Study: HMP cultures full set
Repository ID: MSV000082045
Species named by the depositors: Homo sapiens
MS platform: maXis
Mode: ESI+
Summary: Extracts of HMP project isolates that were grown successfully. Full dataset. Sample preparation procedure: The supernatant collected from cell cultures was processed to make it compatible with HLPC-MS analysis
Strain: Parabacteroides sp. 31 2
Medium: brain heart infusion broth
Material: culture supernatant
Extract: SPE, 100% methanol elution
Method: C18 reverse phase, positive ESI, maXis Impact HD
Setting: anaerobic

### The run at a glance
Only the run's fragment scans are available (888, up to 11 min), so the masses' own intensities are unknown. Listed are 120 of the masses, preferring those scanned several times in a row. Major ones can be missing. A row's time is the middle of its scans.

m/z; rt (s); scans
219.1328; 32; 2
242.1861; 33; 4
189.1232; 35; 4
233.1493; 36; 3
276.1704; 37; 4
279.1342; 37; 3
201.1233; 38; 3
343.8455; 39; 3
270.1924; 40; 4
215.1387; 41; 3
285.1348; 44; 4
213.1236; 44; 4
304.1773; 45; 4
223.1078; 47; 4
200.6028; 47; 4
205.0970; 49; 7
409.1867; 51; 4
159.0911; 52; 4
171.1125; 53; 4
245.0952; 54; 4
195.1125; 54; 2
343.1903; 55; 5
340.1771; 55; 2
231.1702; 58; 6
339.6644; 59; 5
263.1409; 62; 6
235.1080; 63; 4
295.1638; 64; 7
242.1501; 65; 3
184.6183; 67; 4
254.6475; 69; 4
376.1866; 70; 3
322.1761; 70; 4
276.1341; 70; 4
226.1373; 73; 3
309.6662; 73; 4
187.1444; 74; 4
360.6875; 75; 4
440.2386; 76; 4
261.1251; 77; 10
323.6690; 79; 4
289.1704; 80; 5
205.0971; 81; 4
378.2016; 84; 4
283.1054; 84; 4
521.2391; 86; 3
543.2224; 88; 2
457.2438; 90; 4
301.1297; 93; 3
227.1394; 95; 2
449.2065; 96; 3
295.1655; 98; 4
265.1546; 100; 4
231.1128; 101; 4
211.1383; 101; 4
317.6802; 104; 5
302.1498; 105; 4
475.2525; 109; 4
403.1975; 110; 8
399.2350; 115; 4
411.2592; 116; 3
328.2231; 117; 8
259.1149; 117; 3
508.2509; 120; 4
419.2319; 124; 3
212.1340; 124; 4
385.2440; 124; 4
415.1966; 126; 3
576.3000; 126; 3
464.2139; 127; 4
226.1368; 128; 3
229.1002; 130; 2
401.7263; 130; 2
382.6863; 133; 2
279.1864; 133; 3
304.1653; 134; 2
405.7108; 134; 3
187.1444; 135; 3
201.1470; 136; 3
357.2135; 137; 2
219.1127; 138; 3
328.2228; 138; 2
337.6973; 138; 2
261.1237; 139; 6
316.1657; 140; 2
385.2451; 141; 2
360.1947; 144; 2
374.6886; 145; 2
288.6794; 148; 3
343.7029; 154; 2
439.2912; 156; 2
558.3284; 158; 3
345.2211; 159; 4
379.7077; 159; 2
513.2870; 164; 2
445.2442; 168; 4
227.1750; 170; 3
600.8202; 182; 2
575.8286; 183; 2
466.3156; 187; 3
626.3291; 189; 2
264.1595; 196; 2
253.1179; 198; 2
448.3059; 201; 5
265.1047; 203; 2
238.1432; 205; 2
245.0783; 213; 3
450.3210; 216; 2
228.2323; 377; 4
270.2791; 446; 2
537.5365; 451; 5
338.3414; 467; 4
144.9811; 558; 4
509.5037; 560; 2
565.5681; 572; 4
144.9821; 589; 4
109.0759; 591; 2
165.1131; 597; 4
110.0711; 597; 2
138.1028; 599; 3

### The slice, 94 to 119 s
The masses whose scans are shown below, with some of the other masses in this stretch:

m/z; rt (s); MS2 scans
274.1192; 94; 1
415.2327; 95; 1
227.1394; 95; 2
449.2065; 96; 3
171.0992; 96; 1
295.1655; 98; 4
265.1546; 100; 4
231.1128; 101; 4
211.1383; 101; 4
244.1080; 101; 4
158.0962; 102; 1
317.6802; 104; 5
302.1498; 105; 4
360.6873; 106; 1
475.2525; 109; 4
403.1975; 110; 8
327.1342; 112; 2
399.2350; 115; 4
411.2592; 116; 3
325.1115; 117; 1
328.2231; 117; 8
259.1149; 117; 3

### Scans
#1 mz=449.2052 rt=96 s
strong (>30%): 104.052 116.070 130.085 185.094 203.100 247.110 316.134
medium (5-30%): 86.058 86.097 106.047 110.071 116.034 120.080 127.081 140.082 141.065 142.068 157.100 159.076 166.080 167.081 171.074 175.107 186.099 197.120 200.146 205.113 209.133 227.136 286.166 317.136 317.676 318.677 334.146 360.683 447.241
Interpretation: Assigned product ions: 247.110 C10H19N2O3S+, 203.100 C8H15N2O4+, 116.070 C5H10NO2+, 104.052 C4H10NS+. Likely CSCCC(NC(=O)C(NC(=O)C(N)C(C)O)C(C)O)C(=O)N1CCCC1C(=O)O or a close isomer (C18H32N4O7S, [M+H]+). (p = 0.75) Class: Carboxylic acids and derivatives.

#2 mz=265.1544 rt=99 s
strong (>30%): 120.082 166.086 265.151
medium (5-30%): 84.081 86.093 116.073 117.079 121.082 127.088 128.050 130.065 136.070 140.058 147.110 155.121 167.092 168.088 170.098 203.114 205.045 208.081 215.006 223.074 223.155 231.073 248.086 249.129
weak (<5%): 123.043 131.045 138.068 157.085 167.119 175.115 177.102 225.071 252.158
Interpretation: Assigned ions: 166.086 C9H12NO2+, 130.065 C9H8N+, 128.050 C9H6N+, 84.081 C5H10N+. Likely formula C14H20N2O3 ([M+H]+, ion C14H21N2O3+).

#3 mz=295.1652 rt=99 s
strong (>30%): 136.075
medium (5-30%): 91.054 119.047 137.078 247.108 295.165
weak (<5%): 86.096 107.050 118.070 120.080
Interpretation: Likely H-Tyr-Leu-OH, CC(C)CC(NC(=O)C(N)Cc1ccc(O)cc1)C(=O)O or a close isomer (C15H22N2O4, [M+H]+). (p = 0.90). Class: Carboxylic acids and derivatives.
Chance of each structure for C15H22N2O4 [M+H]+:
  H-Tyr-Leu-OH, CC(C)CC(NC(=O)C(N)Cc1ccc(O)cc1)C(=O)O, p=0.38
  H-Tyr-Ile-OH, CCC(C)C(NC(=O)C(N)Cc1ccc(O)cc1)C(=O)O, p=0.09
  something else, p=0.53

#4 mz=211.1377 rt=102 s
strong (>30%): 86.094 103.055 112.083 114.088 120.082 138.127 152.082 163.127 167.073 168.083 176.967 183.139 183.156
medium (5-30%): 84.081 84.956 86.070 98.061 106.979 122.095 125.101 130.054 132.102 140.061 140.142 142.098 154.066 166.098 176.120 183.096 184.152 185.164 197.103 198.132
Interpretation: Fragments with one fitting formula: 140.142 C9H18N+, 138.127 C9H16N+.

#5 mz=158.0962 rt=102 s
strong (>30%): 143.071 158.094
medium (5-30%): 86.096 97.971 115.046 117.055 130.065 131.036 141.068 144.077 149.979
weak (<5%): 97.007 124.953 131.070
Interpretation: Losses from the precursor: C2H4 to 130.065. Fragments with one fitting formula: 130.065 C9H8N+.

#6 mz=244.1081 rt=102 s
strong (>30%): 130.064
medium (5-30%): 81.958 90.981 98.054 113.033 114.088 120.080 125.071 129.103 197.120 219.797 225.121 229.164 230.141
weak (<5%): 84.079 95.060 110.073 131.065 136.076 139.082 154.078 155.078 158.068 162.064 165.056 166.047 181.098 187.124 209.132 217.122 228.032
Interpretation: Assigned product ions: 130.064 C9H8N+, 113.033 C4H5N2O2+. Likely formula C13H13N3O2 ([M+H]+, ion C13H14N3O2+). (p = 0.84)

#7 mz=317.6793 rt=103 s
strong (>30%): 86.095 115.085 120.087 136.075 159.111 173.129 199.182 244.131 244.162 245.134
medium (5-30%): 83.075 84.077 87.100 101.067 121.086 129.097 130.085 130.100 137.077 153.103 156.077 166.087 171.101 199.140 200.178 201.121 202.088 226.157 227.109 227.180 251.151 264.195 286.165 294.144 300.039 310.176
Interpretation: Fragments with one fitting formula: 115.085 C5H11N2O+, 86.095 C5H12N+.

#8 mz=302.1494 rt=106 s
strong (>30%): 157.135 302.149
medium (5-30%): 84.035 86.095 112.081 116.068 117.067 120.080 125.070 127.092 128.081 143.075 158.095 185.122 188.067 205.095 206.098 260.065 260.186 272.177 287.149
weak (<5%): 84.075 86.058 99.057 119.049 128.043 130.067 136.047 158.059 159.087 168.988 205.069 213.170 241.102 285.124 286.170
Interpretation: Ion formula C16H20N3O3+; adduct and structure open. This scan alone may not settle the call.

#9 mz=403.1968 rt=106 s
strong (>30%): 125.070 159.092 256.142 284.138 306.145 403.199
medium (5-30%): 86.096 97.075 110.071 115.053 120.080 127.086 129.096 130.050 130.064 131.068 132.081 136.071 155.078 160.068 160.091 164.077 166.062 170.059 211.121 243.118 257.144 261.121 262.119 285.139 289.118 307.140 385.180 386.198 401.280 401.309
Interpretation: Tentatively CC(O)C(NC(=O)C(Cc1c[nH]c2ccccc12)NC(=O)C1CCCN1)C(=O)O or a related isomer (C20H26N4O5, [M+H]+). (p = 0.63) Class: Carboxylic acids and derivatives.

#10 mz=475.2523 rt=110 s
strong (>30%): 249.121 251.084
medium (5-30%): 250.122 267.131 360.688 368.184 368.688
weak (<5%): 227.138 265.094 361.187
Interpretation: Ion formula C22H36N4NaO6+; adduct and structure open. This scan alone may not settle the call. (p = 0.92)

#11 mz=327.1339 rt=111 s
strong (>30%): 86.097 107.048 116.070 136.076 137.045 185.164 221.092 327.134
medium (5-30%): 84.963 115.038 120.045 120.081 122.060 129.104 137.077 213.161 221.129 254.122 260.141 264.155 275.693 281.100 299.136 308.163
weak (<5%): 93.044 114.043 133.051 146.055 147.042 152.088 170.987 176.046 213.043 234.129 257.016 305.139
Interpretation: Losses from the precursor: CO to 299.136. Fragments: 136.076 C8H10NO+, 116.070 C5H10NO2+, 107.048 C7H7O+, 86.097 C5H12N+. Likely O=C1NC(Cc2ccc(O)cc2)C(=O)NC1Cc1ccc(O)cc1 or a close isomer (C18H18N2O4, [M+H]+). (p = 0.75) Class: Carboxylic acids and derivatives.

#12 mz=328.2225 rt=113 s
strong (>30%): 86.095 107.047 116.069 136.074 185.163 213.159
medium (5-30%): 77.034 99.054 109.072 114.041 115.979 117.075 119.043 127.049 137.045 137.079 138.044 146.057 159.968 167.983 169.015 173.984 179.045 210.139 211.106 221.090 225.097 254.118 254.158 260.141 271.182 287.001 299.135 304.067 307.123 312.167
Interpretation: Peaks explained: 213.159 C11H21N2O2+, 211.106 C10H15N2O3+, 185.163 C10H21N2O+, 136.074 C8H10NO+, 116.069 C5H10NO2+, 86.095 C5H12N+. Likely formula C16H29N3O4 ([M+H]+, ion C16H30N3O4+). (p = 0.96).
Chance of each structure for C16H29N3O4 [M+H]+:
  Val-Leu-Pro, CC(C)CC(NC(=O)C(N)C(C)C)C(=O)N1CCCC1C(=O)O, p=0.17
  Val-Ile-Pro, CCC(C)C(NC(=O)C(N)C(C)C)C(=O)N1CCCC1C(=O)O, p=0.11
  Ile-Val-Pro, CCC(C)C(N)C(=O)NC(C(=O)N1CCCC1C(=O)O)C(C)C, p=0.09
  Leu-Val-Pro, CC(C)CC(N)C(=O)NC(C(=O)N1CCCC1C(=O)O)C(C)C, p=0.07
  something else, p=0.56

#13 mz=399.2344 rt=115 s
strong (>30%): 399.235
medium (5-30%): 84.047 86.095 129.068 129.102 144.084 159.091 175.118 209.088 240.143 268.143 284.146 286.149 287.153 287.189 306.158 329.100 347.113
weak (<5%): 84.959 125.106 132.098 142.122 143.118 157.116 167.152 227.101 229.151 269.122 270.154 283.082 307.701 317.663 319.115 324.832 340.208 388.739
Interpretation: Likely formula C17H30N6O5 ([M+H]+, ion C17H31N6O5+). This scan alone may not settle the call. (p = 0.75)

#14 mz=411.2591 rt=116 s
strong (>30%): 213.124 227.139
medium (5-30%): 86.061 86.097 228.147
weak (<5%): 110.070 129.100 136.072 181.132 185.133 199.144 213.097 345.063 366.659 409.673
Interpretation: Fragments: 227.139 C11H19N2O3+, 213.124 C10H17N2O3+, 86.061 C4H8NO+. Likely formula C20H34N4O5 ([M+H]+, ion C20H35N4O5+). (p = 0.82)

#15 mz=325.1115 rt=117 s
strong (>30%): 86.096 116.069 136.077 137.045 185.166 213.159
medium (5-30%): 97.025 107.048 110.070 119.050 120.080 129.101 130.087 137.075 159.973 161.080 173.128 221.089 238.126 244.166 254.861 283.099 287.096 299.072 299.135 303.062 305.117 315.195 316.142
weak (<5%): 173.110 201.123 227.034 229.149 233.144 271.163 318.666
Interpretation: Fragments with one fitting formula: 116.069 C5H10NO2+, 86.096 C5H12N+.

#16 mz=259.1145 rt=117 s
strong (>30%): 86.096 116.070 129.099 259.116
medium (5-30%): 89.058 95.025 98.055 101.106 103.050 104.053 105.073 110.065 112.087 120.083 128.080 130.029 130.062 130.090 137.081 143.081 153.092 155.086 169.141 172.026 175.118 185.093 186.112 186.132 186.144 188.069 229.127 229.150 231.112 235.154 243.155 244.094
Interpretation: Fragments with one fitting formula: 155.086 C12H11+, 116.070 C5H10NO2+, 101.106 C5H13N2+, 86.096 C5H12N+.

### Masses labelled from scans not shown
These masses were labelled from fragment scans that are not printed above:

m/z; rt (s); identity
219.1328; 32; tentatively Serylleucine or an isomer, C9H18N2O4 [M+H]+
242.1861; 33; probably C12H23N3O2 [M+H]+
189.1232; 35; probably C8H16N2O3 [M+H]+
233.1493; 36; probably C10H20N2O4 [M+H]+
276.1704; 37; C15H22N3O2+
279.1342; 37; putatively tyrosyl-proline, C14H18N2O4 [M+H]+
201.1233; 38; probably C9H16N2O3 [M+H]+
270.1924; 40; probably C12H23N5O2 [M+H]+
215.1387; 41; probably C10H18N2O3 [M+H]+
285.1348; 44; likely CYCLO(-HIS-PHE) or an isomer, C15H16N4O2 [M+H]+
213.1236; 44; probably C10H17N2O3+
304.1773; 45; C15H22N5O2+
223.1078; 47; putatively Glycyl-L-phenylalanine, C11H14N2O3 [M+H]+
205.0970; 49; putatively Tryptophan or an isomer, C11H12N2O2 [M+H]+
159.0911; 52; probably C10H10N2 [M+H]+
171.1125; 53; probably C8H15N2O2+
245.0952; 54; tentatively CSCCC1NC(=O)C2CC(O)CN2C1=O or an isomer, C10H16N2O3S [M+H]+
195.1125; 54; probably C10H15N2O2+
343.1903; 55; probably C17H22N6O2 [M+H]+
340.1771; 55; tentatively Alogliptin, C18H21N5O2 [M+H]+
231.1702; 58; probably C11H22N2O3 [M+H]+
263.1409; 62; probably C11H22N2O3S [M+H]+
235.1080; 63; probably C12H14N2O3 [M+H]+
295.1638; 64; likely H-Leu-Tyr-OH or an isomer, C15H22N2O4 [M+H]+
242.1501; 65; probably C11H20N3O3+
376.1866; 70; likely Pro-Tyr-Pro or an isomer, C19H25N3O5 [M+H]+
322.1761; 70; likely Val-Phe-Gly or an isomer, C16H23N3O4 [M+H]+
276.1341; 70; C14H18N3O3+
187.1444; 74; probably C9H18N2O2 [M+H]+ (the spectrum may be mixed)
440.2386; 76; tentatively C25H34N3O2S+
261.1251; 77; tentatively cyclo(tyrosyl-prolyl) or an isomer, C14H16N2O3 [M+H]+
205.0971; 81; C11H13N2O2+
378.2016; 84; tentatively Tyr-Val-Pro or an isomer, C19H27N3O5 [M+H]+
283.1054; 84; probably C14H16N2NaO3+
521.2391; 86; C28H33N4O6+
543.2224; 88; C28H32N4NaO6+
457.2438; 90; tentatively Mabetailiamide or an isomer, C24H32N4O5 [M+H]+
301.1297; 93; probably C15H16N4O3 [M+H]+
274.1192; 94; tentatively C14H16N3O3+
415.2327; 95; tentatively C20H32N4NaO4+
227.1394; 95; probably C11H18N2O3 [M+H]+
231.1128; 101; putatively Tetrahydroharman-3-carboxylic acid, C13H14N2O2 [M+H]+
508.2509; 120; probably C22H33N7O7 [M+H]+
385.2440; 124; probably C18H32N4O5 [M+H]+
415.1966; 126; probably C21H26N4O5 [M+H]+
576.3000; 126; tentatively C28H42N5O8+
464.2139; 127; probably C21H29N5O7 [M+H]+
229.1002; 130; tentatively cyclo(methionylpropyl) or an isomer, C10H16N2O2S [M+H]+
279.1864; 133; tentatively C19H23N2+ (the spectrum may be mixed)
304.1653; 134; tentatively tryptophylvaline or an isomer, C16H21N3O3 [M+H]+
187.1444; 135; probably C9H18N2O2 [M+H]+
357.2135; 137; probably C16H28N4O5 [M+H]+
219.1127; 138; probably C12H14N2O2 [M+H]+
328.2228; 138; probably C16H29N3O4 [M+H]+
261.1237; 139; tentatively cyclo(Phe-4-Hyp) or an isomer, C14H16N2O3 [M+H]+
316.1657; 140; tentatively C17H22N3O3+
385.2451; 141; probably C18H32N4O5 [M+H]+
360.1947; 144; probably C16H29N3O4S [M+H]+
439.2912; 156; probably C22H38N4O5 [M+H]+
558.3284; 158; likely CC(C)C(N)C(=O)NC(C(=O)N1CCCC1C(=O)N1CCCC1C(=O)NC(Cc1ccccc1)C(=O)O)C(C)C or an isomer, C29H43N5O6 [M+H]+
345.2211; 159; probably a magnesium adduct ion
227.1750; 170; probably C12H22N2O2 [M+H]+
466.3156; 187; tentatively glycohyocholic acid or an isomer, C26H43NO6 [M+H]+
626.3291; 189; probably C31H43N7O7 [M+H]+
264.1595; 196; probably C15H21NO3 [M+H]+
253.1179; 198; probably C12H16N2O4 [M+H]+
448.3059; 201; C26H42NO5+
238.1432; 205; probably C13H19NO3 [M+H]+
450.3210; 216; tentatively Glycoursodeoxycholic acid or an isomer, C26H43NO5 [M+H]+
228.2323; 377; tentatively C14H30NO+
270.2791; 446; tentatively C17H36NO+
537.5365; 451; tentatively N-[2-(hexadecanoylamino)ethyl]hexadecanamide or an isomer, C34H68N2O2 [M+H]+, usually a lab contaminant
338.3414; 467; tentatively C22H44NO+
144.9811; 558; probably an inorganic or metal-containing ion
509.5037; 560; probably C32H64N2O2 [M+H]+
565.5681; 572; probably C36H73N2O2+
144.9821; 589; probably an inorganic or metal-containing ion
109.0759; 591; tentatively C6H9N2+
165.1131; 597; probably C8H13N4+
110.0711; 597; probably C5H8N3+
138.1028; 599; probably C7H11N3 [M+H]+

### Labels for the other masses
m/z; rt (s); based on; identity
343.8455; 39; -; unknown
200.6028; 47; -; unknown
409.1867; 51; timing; probably [2M+H]+ of the molecule that gives 205.0970 (putatively Tryptophan or an isomer)
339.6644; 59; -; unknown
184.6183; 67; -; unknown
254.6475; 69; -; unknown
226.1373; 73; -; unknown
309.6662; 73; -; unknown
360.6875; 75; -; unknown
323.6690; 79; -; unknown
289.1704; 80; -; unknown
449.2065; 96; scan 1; likely CSCCC(NC(=O)C(NC(=O)C(N)C(C)O)C(C)O)C(=O)N1CCCC1C(=O)O or an isomer, C18H32N4O7S [M+H]+
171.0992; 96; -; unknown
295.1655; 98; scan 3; likely H-Tyr-Leu-OH or an isomer, C15H22N2O4 [M+H]+
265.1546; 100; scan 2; probably C14H20N2O3 [M+H]+
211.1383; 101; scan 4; unknown
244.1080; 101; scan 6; probably C13H13N3O2 [M+H]+
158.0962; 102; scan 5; unknown
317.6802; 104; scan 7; unknown
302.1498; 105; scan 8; probably C16H20N3O3+
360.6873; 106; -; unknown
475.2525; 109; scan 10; probably C22H36N4NaO6+
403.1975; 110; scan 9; tentatively CC(O)C(NC(=O)C(Cc1c[nH]c2ccccc12)NC(=O)C1CCCN1)C(=O)O or an isomer, C20H26N4O5 [M+H]+
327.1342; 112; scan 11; likely O=C1NC(Cc2ccc(O)cc2)C(=O)NC1Cc1ccc(O)cc1 or an isomer, C18H18N2O4 [M+H]+
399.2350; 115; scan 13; probably C17H30N6O5 [M+H]+
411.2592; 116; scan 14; probably C20H34N4O5 [M+H]+
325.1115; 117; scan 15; unknown
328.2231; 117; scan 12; probably C16H29N3O4 [M+H]+
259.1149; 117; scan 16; unknown
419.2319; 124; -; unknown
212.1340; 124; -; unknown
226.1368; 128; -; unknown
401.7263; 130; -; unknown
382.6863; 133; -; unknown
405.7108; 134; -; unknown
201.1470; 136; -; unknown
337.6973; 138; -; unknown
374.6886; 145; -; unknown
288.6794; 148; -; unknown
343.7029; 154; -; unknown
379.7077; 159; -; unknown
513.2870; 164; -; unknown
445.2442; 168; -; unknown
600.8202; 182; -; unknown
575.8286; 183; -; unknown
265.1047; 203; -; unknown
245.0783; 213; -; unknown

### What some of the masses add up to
- At 49 s, 2 masses probably come from one molecule, putatively Tryptophan or an isomer (C11H12N2O2): 205.0970 [M+H]+ and 409.1867 [2M+H]+.